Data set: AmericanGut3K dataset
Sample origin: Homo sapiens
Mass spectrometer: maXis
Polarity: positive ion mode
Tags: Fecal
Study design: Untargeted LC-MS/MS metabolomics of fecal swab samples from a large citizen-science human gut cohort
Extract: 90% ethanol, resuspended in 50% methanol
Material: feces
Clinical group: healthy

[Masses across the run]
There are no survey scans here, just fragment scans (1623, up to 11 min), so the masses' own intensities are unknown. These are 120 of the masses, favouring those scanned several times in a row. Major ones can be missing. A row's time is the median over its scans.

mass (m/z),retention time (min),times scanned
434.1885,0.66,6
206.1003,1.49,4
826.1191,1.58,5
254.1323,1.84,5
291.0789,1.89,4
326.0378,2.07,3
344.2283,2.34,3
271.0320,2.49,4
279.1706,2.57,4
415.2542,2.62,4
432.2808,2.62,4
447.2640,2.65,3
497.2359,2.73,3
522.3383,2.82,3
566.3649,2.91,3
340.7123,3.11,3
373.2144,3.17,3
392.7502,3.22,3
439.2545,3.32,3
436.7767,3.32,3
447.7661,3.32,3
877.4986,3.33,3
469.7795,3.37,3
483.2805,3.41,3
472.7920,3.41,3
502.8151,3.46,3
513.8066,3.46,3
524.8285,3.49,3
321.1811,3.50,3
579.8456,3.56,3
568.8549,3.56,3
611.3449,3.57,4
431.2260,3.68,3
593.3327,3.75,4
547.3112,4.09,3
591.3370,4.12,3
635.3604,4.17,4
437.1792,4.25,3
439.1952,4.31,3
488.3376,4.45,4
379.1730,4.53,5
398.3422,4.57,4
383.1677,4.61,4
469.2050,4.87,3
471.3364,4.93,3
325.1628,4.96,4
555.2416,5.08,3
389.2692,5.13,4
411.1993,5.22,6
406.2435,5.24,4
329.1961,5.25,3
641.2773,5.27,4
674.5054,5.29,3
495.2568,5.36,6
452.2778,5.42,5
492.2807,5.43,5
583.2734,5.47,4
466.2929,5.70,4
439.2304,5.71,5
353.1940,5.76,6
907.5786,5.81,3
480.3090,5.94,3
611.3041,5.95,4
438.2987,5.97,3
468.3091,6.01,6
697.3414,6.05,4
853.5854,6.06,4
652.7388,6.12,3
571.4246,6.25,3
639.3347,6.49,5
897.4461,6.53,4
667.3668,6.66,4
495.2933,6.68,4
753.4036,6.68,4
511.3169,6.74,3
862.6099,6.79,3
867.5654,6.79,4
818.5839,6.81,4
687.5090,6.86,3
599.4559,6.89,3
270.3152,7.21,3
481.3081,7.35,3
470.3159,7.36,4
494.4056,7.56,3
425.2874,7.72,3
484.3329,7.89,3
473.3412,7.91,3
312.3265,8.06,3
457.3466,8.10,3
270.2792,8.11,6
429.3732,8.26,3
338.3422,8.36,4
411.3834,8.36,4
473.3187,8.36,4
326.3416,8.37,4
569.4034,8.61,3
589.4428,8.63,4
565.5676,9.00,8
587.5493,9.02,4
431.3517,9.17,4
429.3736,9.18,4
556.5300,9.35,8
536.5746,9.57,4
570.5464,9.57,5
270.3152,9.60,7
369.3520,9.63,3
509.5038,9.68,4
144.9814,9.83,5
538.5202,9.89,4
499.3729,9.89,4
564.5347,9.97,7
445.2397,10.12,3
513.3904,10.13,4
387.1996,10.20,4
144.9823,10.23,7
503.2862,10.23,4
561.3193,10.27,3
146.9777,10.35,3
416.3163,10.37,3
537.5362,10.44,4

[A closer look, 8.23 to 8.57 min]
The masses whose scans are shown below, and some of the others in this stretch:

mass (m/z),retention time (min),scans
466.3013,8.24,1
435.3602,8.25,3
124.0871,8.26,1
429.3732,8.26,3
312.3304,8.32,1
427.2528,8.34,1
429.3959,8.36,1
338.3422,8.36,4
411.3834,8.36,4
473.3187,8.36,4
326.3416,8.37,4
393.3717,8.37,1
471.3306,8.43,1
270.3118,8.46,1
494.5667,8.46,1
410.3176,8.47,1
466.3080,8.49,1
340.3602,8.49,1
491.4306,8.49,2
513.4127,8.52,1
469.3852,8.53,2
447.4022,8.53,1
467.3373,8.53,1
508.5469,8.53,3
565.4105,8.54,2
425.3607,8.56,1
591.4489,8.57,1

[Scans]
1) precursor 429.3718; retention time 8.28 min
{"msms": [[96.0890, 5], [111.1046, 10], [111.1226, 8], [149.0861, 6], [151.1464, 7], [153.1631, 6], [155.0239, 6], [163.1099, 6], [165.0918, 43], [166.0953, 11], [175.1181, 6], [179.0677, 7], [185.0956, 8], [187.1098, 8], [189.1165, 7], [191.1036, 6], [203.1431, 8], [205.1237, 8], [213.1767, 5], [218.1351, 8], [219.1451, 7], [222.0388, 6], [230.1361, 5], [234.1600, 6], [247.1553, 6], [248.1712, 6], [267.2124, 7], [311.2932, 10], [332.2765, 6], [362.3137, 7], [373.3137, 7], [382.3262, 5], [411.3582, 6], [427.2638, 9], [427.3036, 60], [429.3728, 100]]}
Ion formula C29H49O2+; adduct and structure open. A better scan would help confirm this.

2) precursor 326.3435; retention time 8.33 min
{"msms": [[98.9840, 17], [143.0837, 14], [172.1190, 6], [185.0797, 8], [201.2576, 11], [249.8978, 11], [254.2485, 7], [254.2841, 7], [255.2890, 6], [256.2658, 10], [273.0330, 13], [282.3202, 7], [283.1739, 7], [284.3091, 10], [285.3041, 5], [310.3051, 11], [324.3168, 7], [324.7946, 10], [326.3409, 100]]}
Best ion formula, uncertain: C21H44NO+. A better scan would help confirm this.

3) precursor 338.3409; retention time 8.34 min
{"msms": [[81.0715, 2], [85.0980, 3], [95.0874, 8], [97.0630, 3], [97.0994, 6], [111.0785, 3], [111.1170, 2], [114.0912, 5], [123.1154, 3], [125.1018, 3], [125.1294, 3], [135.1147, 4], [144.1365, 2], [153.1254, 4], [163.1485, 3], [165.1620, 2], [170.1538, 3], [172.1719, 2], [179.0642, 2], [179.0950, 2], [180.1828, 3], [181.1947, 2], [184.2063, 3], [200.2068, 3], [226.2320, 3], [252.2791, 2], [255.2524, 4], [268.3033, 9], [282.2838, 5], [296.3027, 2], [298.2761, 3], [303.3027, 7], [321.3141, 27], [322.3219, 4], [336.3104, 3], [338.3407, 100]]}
Ion formula C22H44NO+; adduct and structure open. A better scan would help confirm this.

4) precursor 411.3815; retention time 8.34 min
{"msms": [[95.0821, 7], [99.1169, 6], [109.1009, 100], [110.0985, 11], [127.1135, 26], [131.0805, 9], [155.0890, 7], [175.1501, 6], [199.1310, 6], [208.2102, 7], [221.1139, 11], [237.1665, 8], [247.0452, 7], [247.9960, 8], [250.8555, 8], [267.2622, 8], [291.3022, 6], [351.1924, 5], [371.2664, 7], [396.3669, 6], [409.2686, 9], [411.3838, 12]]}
Best ion formula, uncertain: C26H51O3+. Estimated probability 0.84.
Chance of each structure for C26H50O3 [M+H]+:
4-(oxolan-2-yl)butan-2-yl octadecanoate, CCCCCCCCCCCCCCCCCC(=O)OC(C)CCC1CCCO1: 0.13
other: 0.87
Annotated peaks:
99.1169 C7H15+
109.1009 C8H13+
291.3022 C21H39+ (C5H12O3 lost)
411.3838 precursor

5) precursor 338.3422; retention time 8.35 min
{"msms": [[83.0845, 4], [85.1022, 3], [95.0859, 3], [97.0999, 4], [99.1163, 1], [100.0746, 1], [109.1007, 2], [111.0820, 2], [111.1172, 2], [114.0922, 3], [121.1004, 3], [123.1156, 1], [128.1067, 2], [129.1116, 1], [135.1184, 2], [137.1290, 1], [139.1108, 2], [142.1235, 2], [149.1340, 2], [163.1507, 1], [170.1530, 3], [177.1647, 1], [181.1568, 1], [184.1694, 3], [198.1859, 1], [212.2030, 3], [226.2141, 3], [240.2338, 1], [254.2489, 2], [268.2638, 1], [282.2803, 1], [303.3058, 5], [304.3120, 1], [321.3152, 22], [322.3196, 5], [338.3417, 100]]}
C22H44NO+; most likely C22H43NO as [M+H]+. No structure assigned. Estimated probability 0.97.
Annotated peaks:
83.0845 C6H11+
95.0859 C7H11+
99.1163 C7H15+
100.0746 C5H10NO+
109.1007 C8H13+
111.1172 C8H15+
121.1004 C9H13+
123.1156 C9H15+
128.1067 C7H14NO+
139.1108 C9H15O+ (C13H29N lost)
170.1530 C10H20NO+ (C12H24 lost)
184.1694 C11H22NO+ (C11H22 lost)
198.1859 C12H24NO+ (C10H20 lost)
254.2489 C16H32NO+ (C6H12 lost)
268.2638 C17H34NO+ (C5H10 lost)
282.2803 C18H36NO+ (C4H8 lost)
303.3058 C22H39+ (H2O + NH3 lost)
321.3152 C22H41O+ (NH3 lost)
338.3417 precursor

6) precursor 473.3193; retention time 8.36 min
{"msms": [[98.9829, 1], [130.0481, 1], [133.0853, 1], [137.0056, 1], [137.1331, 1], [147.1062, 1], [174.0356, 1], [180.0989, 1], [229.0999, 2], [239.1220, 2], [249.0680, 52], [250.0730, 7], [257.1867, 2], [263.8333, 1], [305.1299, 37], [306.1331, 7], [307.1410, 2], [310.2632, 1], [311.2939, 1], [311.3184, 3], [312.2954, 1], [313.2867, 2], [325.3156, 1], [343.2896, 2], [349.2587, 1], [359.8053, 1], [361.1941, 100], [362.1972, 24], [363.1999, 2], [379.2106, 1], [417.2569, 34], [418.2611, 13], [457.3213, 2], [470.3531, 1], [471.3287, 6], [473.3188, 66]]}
C29H46O3P+; most likely C29H45O3P as [M+H]+. No structure assigned. Estimated probability 0.93.
Chance of each structure for C29H45O3P [M+H]+:
CC(C)(C)c1ccc(OP(C)(=O)Oc2ccc(C(C)(C)C)cc2C(C)(C)C)c(C(C)(C)C)c1: 0.25
bis(2,4-ditert-butylphenyl) methyl phosphite, COP(Oc1ccc(C(C)(C)C)cc1C(C)(C)C)Oc1ccc(C(C)(C)C)cc1C(C)(C)C: 0.14
Cc1cc(C(C)(C)C)c(OP(O)Oc2ccc(C(C)(C)C)cc2C(C)(C)C)c(C(C)(C)C)c1: 0.11
other: 0.50
Annotated peaks:
305.1299 C17H22O3P+ (C12H24 lost)
361.1941 C21H30O3P+ (C8H16 lost)
417.2569 C25H38O3P+ (C4H8 lost)
473.3188 precursor

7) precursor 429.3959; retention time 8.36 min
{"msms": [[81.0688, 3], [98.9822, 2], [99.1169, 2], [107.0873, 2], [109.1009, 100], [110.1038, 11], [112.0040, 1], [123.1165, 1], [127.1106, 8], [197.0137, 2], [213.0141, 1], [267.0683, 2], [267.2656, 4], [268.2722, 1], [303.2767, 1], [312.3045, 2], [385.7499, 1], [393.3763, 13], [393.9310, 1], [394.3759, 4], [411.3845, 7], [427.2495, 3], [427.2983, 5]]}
Ion formula C26H53O4+; adduct and structure open. A better scan would help confirm this. Estimated probability 0.90.
Annotated peaks:
109.1009 C8H13+
127.1106 C8H15O+
411.3845 C26H51O3+ (H2O lost)

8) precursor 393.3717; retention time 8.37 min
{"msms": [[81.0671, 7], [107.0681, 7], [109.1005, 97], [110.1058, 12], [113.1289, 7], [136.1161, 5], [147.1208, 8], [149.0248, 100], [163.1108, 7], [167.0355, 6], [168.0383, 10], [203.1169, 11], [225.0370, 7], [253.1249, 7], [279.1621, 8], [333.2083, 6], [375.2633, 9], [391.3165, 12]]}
Best ion formula, uncertain: C26H49O2+. A better scan would help confirm this. Some main peaks are unassigned, so the spectrum may be mixed.

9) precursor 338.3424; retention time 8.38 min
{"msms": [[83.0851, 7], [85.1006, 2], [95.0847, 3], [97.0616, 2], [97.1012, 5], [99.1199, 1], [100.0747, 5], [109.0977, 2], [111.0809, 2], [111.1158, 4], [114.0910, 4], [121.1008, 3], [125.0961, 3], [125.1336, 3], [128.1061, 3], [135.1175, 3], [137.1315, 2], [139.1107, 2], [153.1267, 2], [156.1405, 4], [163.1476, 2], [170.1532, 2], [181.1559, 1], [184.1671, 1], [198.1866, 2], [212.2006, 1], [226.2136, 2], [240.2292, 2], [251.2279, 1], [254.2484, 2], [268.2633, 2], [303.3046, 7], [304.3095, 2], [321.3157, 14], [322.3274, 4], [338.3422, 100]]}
C22H44NO+; most likely C22H43NO as [M+H]+. No structure assigned. Estimated probability 0.97.
Annotated peaks:
83.0851 C6H11+
85.1006 C6H13+
95.0847 C7H11+
97.1012 C7H13+
100.0747 C5H10NO+
111.0809 C7H11O+
111.1158 C8H15+
114.0910 C6H12NO+
121.1008 C9H13+
125.0961 C8H13O+
128.1061 C7H14NO+
135.1175 C10H15+
137.1315 C10H17+
139.1107 C9H15O+ (C13H29N lost)
153.1267 C10H17O+ (C12H27N lost)
163.1476 C12H19+
170.1532 C10H20NO+ (C12H24 lost)
212.2006 C13H26NO+ (C9H18 lost)
254.2484 C16H32NO+ (C6H12 lost)
268.2633 C17H34NO+ (C5H10 lost)
303.3046 C22H39+ (H2O + NH3 lost)
321.3157 C22H41O+ (NH3 lost)
338.3422 precursor

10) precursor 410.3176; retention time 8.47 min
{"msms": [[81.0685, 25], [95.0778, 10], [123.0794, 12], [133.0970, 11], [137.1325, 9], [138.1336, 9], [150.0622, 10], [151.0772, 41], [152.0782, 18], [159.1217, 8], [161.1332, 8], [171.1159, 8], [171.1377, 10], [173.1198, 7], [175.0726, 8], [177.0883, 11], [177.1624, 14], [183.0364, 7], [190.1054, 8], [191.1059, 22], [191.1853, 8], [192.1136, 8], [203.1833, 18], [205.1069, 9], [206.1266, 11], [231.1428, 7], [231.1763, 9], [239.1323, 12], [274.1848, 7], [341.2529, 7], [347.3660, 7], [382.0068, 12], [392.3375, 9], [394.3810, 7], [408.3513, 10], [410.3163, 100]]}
Small ions: 171.1159 C13H15+, 137.1325 C10H17+.

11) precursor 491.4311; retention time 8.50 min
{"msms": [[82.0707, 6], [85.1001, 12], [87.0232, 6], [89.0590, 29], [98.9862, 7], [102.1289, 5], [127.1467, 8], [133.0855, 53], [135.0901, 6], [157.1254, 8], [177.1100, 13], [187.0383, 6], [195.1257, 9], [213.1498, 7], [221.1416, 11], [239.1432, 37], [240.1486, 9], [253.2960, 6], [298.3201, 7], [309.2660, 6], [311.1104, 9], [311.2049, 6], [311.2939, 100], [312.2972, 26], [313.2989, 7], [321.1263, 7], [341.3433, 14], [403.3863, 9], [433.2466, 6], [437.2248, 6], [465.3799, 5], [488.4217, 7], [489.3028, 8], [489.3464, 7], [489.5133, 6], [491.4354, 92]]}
Small ions: 89.0590 C4H9O2+, 85.1001 C6H13+.

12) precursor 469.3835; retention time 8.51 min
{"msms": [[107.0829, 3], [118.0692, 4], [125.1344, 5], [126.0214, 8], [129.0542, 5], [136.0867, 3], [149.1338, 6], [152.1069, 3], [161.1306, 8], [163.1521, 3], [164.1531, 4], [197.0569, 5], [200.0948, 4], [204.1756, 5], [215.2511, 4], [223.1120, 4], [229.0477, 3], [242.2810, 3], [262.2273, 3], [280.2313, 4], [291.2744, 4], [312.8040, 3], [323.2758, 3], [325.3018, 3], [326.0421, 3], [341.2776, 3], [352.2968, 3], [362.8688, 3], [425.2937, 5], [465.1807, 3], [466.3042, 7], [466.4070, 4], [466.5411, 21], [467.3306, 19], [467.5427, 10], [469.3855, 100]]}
Best ion formula, uncertain: C26H54NaO5+. This ion alone may not settle the call.

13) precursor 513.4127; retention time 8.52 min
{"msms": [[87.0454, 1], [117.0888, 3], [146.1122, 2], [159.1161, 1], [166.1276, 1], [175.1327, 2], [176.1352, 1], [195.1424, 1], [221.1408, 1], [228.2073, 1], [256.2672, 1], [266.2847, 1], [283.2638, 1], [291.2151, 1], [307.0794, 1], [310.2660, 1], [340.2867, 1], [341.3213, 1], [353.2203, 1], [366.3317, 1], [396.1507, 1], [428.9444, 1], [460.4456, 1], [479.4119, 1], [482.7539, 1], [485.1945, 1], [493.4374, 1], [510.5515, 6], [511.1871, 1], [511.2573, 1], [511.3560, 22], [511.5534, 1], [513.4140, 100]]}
Best ion formula, uncertain: C28H58NaO6+. This ion alone may not settle the call.

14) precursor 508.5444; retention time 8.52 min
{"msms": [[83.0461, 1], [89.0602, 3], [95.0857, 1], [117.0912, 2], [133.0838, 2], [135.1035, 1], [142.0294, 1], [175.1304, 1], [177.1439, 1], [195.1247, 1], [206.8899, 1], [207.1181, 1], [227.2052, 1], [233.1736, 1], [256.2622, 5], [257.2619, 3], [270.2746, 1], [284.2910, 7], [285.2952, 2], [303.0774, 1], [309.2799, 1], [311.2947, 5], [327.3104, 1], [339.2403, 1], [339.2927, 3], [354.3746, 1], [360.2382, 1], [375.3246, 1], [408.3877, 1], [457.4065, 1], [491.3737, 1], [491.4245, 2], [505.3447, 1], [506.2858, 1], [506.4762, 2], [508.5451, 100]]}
Best ion formula, uncertain: C34H70NO+. A better scan would help confirm this.

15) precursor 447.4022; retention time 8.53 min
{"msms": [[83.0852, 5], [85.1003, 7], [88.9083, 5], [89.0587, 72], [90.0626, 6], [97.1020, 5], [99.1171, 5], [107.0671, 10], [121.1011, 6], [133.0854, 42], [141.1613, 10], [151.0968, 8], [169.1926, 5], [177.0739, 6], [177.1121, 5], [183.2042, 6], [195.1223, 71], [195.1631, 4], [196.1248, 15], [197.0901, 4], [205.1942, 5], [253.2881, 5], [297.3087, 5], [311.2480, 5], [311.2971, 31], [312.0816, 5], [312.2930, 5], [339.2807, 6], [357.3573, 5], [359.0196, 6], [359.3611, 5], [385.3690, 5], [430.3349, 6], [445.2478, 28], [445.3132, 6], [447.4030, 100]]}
[M+H]+ of C26H54O5; a weak lead is 2-[2-[2-(2-octadecoxyethoxy)ethoxy]ethoxy]ethanol, CCCCCCCCCCCCCCCCCCOCCOCCOCCOCCO or something close to it. Estimated probability 0.65. Likely class: Organooxygen compounds.
Annotated peaks:
83.0852 C6H11+
85.1003 C6H13+
99.1171 C7H15+
121.1011 C9H13+
151.0968 C6H15O4+
195.1223 C8H19O5+
205.1942 C15H25+
253.2881 C18H37+ (C8H18O5 lost)
385.3690 C24H49O3+ (C2H6O2 lost)
447.4030 precursor

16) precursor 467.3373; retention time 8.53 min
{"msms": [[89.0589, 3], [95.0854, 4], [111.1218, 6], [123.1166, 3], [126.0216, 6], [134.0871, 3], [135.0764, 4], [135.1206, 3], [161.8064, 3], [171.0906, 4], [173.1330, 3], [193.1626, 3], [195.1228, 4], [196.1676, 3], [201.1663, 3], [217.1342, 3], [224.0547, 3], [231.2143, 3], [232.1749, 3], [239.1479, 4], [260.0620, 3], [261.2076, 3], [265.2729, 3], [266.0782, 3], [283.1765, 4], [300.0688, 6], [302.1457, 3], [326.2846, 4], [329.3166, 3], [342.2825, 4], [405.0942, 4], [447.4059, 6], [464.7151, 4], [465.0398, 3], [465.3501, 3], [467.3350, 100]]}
Best ion formula, uncertain: C27H47O6+. A better scan would help confirm this.

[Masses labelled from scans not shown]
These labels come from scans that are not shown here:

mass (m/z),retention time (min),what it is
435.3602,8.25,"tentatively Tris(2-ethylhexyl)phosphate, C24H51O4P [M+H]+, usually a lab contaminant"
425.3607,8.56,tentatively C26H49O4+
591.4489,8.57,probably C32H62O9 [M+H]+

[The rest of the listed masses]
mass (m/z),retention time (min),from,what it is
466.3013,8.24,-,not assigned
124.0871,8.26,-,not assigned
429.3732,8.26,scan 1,probably C29H49O2+
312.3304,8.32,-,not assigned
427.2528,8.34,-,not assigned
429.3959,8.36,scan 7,probably C26H53O4+
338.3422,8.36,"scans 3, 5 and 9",probably C22H43NO [M+H]+
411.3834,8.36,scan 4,tentatively C26H51O3+
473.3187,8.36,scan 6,probably C29H45O3P [M+H]+
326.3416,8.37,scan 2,tentatively C21H44NO+
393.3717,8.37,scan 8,tentatively C26H49O2+ (the spectrum may be mixed)
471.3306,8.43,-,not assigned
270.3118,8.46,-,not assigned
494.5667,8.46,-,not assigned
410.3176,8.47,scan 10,not assigned
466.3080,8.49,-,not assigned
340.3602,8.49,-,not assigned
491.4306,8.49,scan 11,not assigned
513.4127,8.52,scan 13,tentatively C28H58NaO6+
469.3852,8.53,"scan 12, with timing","probably [M+Na]+ of the molecule that gives 447.4022 (C26H54O5), usually a lab contaminant"
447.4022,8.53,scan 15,"tentatively 2-[2-[2-(2-octadecoxyethoxy)ethoxy]ethoxy]ethanol or an isomer, C26H54O5 [M+H]+, usually a lab contaminant"
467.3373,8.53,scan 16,tentatively C27H47O6+
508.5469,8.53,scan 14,tentatively C34H70NO+
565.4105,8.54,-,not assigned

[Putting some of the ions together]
- At 8.53 min, 2 masses probably come from one molecule, tentatively 2-[2-[2-(2-octadecoxyethoxy)ethoxy]ethoxy]ethanol or an isomer (C26H54O5), usually a lab contaminant: 447.4022 [M+H]+ and 469.3852 [M+Na]+.